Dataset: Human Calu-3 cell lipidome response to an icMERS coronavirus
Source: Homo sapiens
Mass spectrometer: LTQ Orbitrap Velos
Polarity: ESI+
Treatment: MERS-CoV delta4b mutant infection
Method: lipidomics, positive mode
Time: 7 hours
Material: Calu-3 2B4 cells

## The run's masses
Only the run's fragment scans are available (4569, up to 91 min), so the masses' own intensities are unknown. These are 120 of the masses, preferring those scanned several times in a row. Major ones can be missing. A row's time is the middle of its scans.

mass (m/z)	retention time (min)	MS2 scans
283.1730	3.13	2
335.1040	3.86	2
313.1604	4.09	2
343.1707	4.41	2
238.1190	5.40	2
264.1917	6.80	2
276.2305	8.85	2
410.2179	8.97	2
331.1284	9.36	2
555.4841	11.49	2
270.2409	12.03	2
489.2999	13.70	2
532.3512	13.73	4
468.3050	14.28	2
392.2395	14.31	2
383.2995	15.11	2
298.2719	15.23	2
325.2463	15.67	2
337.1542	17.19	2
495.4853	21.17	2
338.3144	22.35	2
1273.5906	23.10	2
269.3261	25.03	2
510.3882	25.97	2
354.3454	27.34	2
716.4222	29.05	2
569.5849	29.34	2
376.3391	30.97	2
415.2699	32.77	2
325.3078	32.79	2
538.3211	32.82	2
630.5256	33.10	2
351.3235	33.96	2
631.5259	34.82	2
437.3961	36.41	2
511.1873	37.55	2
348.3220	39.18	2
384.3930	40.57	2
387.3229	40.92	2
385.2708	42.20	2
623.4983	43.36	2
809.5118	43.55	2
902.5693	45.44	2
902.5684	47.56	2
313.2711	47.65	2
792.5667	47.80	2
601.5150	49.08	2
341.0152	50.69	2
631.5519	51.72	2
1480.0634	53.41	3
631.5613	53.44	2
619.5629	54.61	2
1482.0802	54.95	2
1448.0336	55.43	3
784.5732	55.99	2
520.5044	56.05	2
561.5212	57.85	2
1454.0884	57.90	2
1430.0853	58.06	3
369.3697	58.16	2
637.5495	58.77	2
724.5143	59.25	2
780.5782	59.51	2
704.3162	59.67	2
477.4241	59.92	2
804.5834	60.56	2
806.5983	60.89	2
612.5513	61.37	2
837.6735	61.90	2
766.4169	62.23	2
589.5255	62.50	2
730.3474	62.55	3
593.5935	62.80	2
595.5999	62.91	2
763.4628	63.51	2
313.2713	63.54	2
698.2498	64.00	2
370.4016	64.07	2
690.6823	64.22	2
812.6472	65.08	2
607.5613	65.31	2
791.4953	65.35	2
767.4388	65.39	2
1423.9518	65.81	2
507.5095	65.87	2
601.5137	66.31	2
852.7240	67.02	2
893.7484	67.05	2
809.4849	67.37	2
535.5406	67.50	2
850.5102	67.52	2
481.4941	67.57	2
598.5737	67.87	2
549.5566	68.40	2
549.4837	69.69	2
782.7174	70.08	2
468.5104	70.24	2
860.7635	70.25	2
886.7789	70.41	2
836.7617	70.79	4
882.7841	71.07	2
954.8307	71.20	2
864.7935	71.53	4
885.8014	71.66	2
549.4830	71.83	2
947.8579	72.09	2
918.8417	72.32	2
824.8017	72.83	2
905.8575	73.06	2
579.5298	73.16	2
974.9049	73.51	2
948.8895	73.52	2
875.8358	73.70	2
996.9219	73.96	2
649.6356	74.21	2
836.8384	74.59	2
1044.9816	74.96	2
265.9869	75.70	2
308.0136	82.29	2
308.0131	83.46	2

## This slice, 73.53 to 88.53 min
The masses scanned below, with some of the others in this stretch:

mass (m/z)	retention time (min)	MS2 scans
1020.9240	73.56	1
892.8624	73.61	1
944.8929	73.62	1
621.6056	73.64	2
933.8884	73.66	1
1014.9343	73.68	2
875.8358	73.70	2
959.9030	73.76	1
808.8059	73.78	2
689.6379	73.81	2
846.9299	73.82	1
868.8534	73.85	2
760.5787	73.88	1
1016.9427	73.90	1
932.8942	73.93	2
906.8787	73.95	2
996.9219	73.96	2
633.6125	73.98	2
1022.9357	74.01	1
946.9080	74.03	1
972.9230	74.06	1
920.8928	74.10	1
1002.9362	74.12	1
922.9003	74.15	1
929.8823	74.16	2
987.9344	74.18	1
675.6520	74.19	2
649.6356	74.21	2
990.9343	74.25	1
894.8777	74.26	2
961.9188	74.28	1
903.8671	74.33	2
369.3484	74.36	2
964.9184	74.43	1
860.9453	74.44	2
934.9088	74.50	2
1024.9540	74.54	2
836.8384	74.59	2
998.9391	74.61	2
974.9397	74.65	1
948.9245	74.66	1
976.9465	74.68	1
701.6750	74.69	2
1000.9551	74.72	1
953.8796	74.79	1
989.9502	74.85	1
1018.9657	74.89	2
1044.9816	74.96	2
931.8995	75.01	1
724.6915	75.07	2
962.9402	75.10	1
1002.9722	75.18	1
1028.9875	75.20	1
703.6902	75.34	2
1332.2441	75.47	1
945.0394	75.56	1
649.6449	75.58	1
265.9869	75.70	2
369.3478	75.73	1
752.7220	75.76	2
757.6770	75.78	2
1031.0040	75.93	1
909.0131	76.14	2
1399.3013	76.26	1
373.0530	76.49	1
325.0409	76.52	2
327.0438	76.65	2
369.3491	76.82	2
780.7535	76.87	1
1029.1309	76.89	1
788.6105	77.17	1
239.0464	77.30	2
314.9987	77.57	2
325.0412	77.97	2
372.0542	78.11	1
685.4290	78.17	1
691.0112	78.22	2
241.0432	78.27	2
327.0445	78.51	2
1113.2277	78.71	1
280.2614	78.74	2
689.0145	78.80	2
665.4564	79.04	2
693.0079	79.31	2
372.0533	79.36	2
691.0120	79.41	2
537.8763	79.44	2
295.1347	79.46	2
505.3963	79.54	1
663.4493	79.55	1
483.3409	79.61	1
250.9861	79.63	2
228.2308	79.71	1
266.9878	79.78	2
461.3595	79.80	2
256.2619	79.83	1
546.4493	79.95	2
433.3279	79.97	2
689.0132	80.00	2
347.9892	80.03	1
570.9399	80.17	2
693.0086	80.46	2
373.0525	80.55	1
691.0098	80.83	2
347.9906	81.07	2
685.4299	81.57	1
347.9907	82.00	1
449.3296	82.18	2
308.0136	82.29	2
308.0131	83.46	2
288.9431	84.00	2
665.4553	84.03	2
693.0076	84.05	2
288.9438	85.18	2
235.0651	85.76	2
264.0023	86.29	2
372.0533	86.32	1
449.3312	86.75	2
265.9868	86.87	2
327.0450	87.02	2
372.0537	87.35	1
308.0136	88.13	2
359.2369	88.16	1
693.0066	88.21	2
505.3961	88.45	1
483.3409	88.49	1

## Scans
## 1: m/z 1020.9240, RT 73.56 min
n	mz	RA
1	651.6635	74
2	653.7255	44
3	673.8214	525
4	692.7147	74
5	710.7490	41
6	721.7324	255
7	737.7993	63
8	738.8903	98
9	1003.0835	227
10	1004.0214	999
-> Best ion formula, uncertain: C67H122NO5+. This scan alone may not settle the call.

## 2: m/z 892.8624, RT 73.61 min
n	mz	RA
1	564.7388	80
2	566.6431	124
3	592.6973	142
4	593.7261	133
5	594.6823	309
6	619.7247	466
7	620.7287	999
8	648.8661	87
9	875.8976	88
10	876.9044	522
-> Best ion formula, uncertain: C57H114NO5+. This scan alone may not settle the call.

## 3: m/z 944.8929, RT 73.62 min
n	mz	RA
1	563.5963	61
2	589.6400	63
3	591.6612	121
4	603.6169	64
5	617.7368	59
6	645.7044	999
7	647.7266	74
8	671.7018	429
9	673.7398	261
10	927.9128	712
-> Best ion formula, uncertain: C61H118NO5+. This scan alone may not settle the call.

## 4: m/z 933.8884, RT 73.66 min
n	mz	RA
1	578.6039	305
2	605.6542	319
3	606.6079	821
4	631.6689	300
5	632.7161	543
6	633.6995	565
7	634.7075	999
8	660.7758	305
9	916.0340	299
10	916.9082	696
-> Best ion formula, uncertain: C59H117N2O5+. This scan alone may not settle the call.

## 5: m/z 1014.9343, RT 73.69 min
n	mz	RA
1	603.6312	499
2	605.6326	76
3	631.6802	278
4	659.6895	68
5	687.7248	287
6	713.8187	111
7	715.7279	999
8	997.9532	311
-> Best ion formula, uncertain: C65H124NO6+.
Annotated peaks:
  715.7279 C49H95O2+

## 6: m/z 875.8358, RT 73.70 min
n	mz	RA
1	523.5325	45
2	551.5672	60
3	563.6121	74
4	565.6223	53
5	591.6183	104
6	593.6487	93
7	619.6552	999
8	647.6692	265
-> Best ion formula, uncertain: C57H111O5+. This scan alone may not settle the call.

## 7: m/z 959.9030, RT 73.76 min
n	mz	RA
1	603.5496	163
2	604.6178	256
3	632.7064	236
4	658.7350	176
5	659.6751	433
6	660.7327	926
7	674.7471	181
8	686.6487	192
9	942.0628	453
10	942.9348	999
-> Best ion formula, uncertain: C61H119N2O5+. This ion alone may not settle the call.

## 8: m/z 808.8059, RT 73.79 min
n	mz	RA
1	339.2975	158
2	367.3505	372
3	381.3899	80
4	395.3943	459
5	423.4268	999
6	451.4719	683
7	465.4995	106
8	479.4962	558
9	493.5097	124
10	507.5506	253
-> Best ion formula, uncertain: C52H106NO4+. Much of the strong signal is not assigned to this ion.

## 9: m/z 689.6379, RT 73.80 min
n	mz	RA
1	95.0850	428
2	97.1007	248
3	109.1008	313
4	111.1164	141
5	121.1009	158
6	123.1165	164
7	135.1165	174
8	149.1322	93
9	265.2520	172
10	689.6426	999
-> Best ion formula, uncertain: C45H85O4+.
Annotated peaks:
  689.6426 precursor
  265.2520 C18H33O+
  149.1322 C11H17+
  135.1165 C10H15+
  123.1165 C9H15+
  121.1009 C9H13+
  111.1164 C8H15+
  109.1008 C8H13+
  97.1007 C7H13+
  95.0850 C7H11+

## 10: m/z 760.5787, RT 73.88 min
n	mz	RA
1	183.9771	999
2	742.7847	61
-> Ion formula C42H83NO8P+; adduct and structure open. This scan alone may not settle the call.

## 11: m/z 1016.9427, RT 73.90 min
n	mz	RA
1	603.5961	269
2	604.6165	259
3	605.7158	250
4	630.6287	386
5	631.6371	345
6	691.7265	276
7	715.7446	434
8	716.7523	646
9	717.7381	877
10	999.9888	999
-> Best ion formula, uncertain: C65H124NO6+. The selected precursor is its M+2 isotope peak.

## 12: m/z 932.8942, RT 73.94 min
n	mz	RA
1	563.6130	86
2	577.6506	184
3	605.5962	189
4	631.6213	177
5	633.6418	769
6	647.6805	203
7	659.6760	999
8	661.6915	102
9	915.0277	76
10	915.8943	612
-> Best ion formula, uncertain: C60H118NO5+.
Ranked candidates for C60H117NO5 [M+H]+:
  0.05 CCCCCCCCCCCCCCCCCCCCCCCCCC=CC(O)C(CO)NC(=O)CCCCCCCCCCCOC(=O)CCCCCCCCCCCCCCCCC
  0.04 CCCCCCCCCCCCCCCCCCCCCCCC=CC(O)C(CO)NC(=O)CCCCCCCCCCCCCOC(=O)CCCCCCCCCCCCCCCCC
  0.04 CCCCCCCCCCCCCCCCCCCCCCC=CC(O)C(CO)NC(=O)CCCCCCCCCCCCCCOC(=O)CCCCCCCCCCCCCCCCC
  0.04 CCCCCCCCCCCCCCCCCCCCCCCCC=CC(O)C(CO)NC(=O)CCCCCCCCCCCCOC(=O)CCCCCCCCCCCCCCCCC
  0.03 CCCCCCCCCCCCCCCCCCCCCC=CC(O)C(CO)NC(=O)CCCCCCCCCCCCCCCOC(=O)CCCCCCCCCCCCCCCCC
  0.80 something else

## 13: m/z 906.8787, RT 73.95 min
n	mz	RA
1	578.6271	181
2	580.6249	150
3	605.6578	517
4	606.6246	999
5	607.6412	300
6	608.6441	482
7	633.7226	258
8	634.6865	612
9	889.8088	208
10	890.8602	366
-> Best ion formula, uncertain: C58H116NO5+.
Annotated peaks:
  634.6865 C43H88NO+
  633.7226 C45H93+
  605.6578 C42H85O+

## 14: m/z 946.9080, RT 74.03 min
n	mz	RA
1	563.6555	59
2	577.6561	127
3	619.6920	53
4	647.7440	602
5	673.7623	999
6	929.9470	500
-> Best ion formula, uncertain: C61H120NO5+. This scan alone may not settle the call.

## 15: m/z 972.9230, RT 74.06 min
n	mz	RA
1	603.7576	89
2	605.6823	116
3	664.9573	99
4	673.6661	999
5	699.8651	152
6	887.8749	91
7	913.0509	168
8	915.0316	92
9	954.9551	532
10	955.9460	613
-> Best ion formula, uncertain: C63H122NO5+. This scan alone may not settle the call.

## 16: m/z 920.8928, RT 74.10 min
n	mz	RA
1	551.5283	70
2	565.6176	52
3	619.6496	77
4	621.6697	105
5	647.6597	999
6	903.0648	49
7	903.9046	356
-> Best ion formula, uncertain: C59H118NO5+. This scan alone may not settle the call.

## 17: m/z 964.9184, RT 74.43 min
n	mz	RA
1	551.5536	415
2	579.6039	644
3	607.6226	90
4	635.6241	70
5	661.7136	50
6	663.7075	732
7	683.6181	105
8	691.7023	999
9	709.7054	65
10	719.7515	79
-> Best ion formula, uncertain: C61H122NO6+.

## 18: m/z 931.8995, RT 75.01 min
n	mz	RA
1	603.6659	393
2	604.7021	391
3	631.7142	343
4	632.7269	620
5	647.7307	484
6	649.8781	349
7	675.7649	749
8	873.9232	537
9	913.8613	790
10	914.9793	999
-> Best ion formula, uncertain: C61H119O5+. This scan alone may not settle the call.

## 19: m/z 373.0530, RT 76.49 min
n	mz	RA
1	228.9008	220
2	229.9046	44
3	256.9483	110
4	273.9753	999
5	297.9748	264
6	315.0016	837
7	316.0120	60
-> Likely inorganic or metal-containing ion.

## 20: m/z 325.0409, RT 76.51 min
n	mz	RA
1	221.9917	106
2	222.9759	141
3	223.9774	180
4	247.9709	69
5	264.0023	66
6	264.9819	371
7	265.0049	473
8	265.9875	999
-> Likely calcium adduct ion: CaC16H15NO2S+.

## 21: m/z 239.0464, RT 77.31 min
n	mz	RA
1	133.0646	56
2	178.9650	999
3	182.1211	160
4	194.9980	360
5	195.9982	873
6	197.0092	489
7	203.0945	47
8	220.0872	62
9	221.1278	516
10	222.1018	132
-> Likely inorganic or metal-containing ion. This scan alone may not settle the call.

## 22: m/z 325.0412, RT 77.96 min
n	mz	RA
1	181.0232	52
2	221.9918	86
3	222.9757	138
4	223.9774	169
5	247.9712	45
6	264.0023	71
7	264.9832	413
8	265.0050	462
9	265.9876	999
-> Likely calcium adduct ion: CaC16H15NO2S+.

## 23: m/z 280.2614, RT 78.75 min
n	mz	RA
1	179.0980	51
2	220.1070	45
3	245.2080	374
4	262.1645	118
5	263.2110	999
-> Ion formula C18H34NO+; adduct and structure open. This scan alone may not settle the call. Much of the strong signal is not assigned to this ion.

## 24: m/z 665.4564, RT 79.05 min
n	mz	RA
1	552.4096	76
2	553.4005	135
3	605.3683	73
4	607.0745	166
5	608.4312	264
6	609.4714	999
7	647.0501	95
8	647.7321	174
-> Best ion formula, uncertain: C42H64O4P+. The selected precursor is its M+2 isotope peak.

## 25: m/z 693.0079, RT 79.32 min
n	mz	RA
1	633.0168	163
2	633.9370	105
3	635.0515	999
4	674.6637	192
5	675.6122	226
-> Likely inorganic or metal-containing ion. This scan alone may not settle the call.

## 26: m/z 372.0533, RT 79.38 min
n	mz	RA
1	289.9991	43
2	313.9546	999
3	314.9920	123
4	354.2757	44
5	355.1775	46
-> Likely inorganic or metal-containing ion. This scan alone may not settle the call.

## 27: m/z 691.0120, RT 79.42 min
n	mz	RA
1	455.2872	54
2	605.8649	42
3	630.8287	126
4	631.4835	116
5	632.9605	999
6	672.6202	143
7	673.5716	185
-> Likely inorganic or metal-containing ion. This scan alone may not settle the call.

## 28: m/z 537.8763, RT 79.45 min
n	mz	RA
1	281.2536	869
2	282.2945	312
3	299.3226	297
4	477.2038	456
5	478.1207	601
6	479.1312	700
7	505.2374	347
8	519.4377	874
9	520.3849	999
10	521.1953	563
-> Likely inorganic or metal-containing ion. This scan alone may not settle the call.

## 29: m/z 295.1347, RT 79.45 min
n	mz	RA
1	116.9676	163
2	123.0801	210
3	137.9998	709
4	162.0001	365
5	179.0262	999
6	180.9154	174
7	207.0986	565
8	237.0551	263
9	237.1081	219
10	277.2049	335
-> Fragments with one fitting formula: 123.0801 C8H11O+. No formula scored well. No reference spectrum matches.

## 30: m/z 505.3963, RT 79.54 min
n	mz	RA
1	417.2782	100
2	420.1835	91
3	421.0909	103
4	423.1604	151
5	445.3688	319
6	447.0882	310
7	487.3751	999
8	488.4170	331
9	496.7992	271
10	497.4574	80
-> Best ion formula, uncertain: C30H53N2O4+. This scan alone may not settle the call.

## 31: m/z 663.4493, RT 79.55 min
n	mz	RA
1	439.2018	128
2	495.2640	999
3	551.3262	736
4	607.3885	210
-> [M+H]+ of C42H63O4P; best candidate, uncertain: Tris(2,4-di-tert-butylphenyl)phosphate, CC(C)(C)c1ccc(OP(=O)(Oc2ccc(C(C)(C)C)cc2C(C)(C)C)Oc2ccc(C(C)(C)C)cc2C(C)(C)C)c(C(C)(C)C)c1. Likely class: Organic phosphoric acids and derivatives.
Ranked candidates for C42H63O4P [M+H]+:
  0.54 Tris(2,4-di-tert-butylphenyl)phosphate, CC(C)(C)c1ccc(OP(=O)(Oc2ccc(C(C)(C)C)cc2C(C)(C)C)Oc2ccc(C(C)(C)C)cc2C(C)(C)C)c(C(C)(C)C)c1
  0.04 tris(3,5-ditert-butylphenyl) phosphate, CC(C)(C)c1cc(OP(=O)(Oc2cc(C(C)(C)C)cc(C(C)(C)C)c2)Oc2cc(C(C)(C)C)cc(C(C)(C)C)c2)cc(C(C)(C)C)c1
  0.42 something else
Annotated peaks:
  607.3885 C38H56O4P+ (loss of C4H8)
  551.3262 C34H48O4P+ (loss of C8H16)
  495.2640 C30H40O4P+ (loss of C12H24)
  439.2018 C26H32O4P+

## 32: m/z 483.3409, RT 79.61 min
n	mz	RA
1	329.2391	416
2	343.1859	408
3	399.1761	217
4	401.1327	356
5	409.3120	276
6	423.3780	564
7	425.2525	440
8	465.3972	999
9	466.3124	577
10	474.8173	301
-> Ion formula C29H48NaO4+; adduct and structure open. This scan alone may not settle the call.

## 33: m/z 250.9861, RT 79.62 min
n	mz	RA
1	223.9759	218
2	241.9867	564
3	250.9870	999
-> Likely inorganic or metal-containing ion.

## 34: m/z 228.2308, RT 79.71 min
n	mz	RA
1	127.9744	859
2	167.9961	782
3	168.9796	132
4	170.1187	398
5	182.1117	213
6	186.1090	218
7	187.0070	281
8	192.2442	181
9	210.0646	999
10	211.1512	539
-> Best ion formula, uncertain: C14H30NO+. This scan alone may not settle the call. Much of the strong signal is not assigned to this ion.

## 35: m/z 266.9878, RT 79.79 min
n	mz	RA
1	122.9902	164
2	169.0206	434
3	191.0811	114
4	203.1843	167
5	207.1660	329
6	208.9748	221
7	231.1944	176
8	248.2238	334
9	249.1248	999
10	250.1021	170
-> Likely inorganic or metal-containing ion. This scan alone may not settle the call.

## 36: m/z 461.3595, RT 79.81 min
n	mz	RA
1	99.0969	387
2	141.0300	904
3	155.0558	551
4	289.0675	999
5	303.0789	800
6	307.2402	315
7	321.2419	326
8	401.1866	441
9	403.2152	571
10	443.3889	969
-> Best ion formula, uncertain: C29H49O4+. This scan alone may not settle the call. Much of the strong signal is not assigned to this ion.

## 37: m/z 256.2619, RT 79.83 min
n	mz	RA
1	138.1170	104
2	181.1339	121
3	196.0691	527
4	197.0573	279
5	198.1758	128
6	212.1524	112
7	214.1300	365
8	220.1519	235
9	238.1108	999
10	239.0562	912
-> Best ion formula, uncertain: C16H34NO+. Much of the strong signal is not assigned to this ion.

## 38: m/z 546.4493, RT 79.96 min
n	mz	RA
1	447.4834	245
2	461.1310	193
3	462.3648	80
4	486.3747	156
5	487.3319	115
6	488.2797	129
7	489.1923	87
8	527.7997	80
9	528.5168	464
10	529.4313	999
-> Best ion formula, uncertain: C34H60NO4+. This scan alone may not settle the call. Much of the strong signal is not assigned to this ion.

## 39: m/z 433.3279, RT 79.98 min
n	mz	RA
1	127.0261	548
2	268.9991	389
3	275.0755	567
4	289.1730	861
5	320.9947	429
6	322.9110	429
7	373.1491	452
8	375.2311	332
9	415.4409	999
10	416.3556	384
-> Best ion formula, uncertain: C27H45O4+. Much of the strong signal is not assigned to this ion.

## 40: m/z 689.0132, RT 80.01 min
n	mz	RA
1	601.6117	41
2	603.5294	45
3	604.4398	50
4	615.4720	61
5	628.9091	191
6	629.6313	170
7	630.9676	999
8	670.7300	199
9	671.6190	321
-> Likely inorganic or metal-containing ion.

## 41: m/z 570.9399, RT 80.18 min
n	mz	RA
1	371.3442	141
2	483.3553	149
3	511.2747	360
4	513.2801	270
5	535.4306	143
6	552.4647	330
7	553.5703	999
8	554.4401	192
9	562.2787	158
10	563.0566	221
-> Likely inorganic or metal-containing ion. This scan alone may not settle the call.

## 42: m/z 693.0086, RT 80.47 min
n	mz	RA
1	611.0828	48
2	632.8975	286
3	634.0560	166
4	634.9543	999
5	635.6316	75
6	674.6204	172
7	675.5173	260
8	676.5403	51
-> Likely inorganic or metal-containing ion. This scan alone may not settle the call.

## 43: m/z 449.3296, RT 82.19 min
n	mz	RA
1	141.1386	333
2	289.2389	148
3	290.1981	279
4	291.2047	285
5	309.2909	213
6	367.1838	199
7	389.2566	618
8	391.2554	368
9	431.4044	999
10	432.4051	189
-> Fragments with one fitting formula: 141.1386 C8H17N2+. No formula scored well. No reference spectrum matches.

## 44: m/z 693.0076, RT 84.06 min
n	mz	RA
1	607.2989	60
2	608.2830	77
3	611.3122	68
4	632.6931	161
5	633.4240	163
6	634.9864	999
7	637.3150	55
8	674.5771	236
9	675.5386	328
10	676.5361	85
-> Likely inorganic or metal-containing ion. This scan alone may not settle the call.

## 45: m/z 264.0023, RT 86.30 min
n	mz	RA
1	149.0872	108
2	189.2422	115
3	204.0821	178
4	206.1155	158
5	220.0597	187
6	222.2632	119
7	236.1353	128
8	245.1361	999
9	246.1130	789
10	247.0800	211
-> Likely inorganic or metal-containing ion. This scan alone may not settle the call.

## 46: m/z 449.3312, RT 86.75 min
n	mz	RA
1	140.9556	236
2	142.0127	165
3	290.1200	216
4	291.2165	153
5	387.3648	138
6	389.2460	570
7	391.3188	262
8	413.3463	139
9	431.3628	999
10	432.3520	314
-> Fragments with one fitting formula: 142.0127 C5H4NO4+. No formula scored well. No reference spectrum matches.

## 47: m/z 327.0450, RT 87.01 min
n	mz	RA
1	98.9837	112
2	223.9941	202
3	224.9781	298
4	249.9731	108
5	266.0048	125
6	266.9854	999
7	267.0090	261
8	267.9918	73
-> Best ion formula, uncertain: C13H15N2O4S2+. This scan alone may not settle the call.

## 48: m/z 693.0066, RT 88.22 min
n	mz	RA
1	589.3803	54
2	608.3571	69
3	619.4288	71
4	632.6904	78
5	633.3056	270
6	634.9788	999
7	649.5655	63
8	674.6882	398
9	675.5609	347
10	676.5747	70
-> Likely inorganic or metal-containing ion. This scan alone may not settle the call.

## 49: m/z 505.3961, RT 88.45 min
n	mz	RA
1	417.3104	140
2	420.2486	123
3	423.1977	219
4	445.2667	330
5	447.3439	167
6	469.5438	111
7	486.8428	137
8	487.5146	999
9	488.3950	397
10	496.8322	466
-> Best ion formula, uncertain: C30H53N2O4+. This scan alone may not settle the call.

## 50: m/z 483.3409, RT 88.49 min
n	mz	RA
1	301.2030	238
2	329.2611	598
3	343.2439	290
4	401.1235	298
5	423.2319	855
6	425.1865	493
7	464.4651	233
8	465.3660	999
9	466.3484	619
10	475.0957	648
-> Best ion formula, uncertain: C29H48NaO4+. This ion alone may not settle the call.

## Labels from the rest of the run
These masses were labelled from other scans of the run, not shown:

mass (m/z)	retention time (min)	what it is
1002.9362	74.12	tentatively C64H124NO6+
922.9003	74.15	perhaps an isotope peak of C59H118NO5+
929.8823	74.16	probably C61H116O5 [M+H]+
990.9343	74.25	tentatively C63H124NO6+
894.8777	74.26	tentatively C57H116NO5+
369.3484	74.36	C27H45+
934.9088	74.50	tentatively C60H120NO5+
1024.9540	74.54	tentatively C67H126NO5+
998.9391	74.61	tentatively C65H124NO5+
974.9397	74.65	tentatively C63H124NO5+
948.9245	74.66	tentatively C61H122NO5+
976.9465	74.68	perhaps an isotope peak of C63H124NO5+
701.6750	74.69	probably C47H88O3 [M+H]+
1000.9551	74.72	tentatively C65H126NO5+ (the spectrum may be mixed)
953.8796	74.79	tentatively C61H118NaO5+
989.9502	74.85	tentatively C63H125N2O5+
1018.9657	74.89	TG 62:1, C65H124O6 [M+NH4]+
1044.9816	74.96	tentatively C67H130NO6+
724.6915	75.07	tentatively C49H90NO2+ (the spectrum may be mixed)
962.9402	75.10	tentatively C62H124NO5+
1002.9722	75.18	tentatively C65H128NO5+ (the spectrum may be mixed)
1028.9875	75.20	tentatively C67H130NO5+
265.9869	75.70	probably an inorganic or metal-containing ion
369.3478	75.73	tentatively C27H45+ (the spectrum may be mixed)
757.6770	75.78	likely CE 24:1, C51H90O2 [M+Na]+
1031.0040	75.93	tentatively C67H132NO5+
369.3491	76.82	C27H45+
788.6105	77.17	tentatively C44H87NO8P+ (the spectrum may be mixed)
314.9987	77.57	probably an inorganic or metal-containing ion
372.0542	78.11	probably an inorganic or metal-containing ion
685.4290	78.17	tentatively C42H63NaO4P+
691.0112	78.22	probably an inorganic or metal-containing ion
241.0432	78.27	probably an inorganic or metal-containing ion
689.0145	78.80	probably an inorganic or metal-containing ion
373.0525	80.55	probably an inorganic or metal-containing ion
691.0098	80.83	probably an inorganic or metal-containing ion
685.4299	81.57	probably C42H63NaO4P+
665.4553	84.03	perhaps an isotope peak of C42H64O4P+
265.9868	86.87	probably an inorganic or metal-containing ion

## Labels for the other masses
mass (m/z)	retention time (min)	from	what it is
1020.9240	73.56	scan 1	tentatively C67H122NO5+
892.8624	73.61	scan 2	tentatively C57H114NO5+
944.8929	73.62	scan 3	tentatively C61H118NO5+
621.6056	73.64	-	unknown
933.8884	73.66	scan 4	tentatively C59H117N2O5+
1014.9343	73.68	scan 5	tentatively C65H124NO6+
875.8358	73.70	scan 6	tentatively C57H111O5+
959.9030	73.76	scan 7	tentatively C61H119N2O5+
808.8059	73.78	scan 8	tentatively C52H106NO4+ (the spectrum may be mixed)
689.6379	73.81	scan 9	tentatively C45H85O4+
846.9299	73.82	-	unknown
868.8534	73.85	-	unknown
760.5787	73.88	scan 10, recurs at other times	probably C42H83NO8P+ (perhaps background, or a peak's tail)
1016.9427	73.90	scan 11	perhaps an isotope peak of C65H124NO6+
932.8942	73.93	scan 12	tentatively C60H118NO5+
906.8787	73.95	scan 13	tentatively C58H116NO5+
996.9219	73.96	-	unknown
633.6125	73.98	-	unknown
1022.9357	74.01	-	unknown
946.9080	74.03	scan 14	tentatively C61H120NO5+
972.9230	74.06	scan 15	tentatively C63H122NO5+
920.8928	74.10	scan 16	tentatively C59H118NO5+
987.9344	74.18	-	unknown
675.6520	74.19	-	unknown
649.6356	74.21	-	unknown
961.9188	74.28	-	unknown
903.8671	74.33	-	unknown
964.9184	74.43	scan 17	tentatively C61H122NO6+
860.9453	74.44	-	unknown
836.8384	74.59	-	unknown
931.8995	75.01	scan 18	tentatively C61H119O5+
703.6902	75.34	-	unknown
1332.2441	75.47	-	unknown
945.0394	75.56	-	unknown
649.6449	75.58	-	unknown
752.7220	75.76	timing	probably [M+NH4]+ of the molecule that gives 757.6770 (likely CE 24:1)
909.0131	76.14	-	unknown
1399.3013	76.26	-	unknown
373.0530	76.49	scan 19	probably an inorganic or metal-containing ion
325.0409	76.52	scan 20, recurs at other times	probably a calcium adduct ion (perhaps background, or a peak's tail)
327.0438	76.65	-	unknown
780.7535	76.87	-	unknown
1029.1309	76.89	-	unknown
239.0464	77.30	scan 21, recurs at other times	probably an inorganic or metal-containing ion (perhaps background, or a peak's tail)
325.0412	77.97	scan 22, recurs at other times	probably a calcium adduct ion (perhaps background, or a peak's tail)
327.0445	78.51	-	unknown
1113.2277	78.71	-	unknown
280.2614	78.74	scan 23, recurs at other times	probably C18H34NO+ (the spectrum may be mixed) (perhaps background, or a peak's tail)
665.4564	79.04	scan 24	perhaps an isotope peak of C42H64O4P+
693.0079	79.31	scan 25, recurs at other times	probably an inorganic or metal-containing ion (perhaps background, or a peak's tail)
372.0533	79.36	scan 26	probably an inorganic or metal-containing ion
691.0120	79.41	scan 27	probably an inorganic or metal-containing ion
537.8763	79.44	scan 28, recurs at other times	probably an inorganic or metal-containing ion (perhaps background, or a peak's tail)
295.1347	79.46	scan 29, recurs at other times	unknown (perhaps background, or a peak's tail)
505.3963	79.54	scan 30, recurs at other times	tentatively C30H53N2O4+ (perhaps background, or a peak's tail)
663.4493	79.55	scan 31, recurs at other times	tentatively Tris(2,4-di-tert-butylphenyl)phosphate, C42H63O4P [M+H]+, usually a lab contaminant (perhaps background, or a peak's tail)
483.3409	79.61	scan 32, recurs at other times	probably C29H48NaO4+ (perhaps background, or a peak's tail)
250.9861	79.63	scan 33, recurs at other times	probably an inorganic or metal-containing ion (perhaps background, or a peak's tail)
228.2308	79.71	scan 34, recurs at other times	tentatively C14H30NO+ (the spectrum may be mixed) (perhaps background, or a peak's tail)
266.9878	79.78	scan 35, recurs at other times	probably an inorganic or metal-containing ion (perhaps background, or a peak's tail)
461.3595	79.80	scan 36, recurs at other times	tentatively C29H49O4+ (the spectrum may be mixed) (perhaps background, or a peak's tail)
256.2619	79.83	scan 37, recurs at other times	tentatively C16H34NO+ (the spectrum may be mixed) (perhaps background, or a peak's tail)
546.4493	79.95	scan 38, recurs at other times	tentatively C34H60NO4+ (the spectrum may be mixed) (perhaps background, or a peak's tail)
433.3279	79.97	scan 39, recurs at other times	tentatively C27H45O4+ (the spectrum may be mixed) (perhaps background, or a peak's tail)
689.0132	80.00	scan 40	probably an inorganic or metal-containing ion
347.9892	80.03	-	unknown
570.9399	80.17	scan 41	probably an inorganic or metal-containing ion
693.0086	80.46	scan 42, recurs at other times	probably an inorganic or metal-containing ion (perhaps background, or a peak's tail)
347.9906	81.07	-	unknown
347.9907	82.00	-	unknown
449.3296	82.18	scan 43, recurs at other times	unknown (perhaps background, or a peak's tail)
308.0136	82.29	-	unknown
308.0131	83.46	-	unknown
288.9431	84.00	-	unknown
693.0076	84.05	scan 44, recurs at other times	probably an inorganic or metal-containing ion (perhaps background, or a peak's tail)
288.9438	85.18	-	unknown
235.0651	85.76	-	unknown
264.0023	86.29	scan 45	probably an inorganic or metal-containing ion
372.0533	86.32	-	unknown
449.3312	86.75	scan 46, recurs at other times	unknown (perhaps background, or a peak's tail)
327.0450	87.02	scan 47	tentatively C13H15N2O4S2+
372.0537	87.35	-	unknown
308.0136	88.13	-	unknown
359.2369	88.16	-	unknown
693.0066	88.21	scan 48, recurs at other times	probably an inorganic or metal-containing ion (perhaps background, or a peak's tail)
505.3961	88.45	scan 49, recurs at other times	tentatively C30H53N2O4+ (perhaps background, or a peak's tail)
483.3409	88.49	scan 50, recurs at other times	tentatively C29H48NaO4+ (perhaps background, or a peak's tail)

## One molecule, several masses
- At 75.78 min, 2 masses probably come from one molecule, likely CE 24:1 (C51H90O2): 757.6770 [M+Na]+ and 752.7220 [M+NH4]+.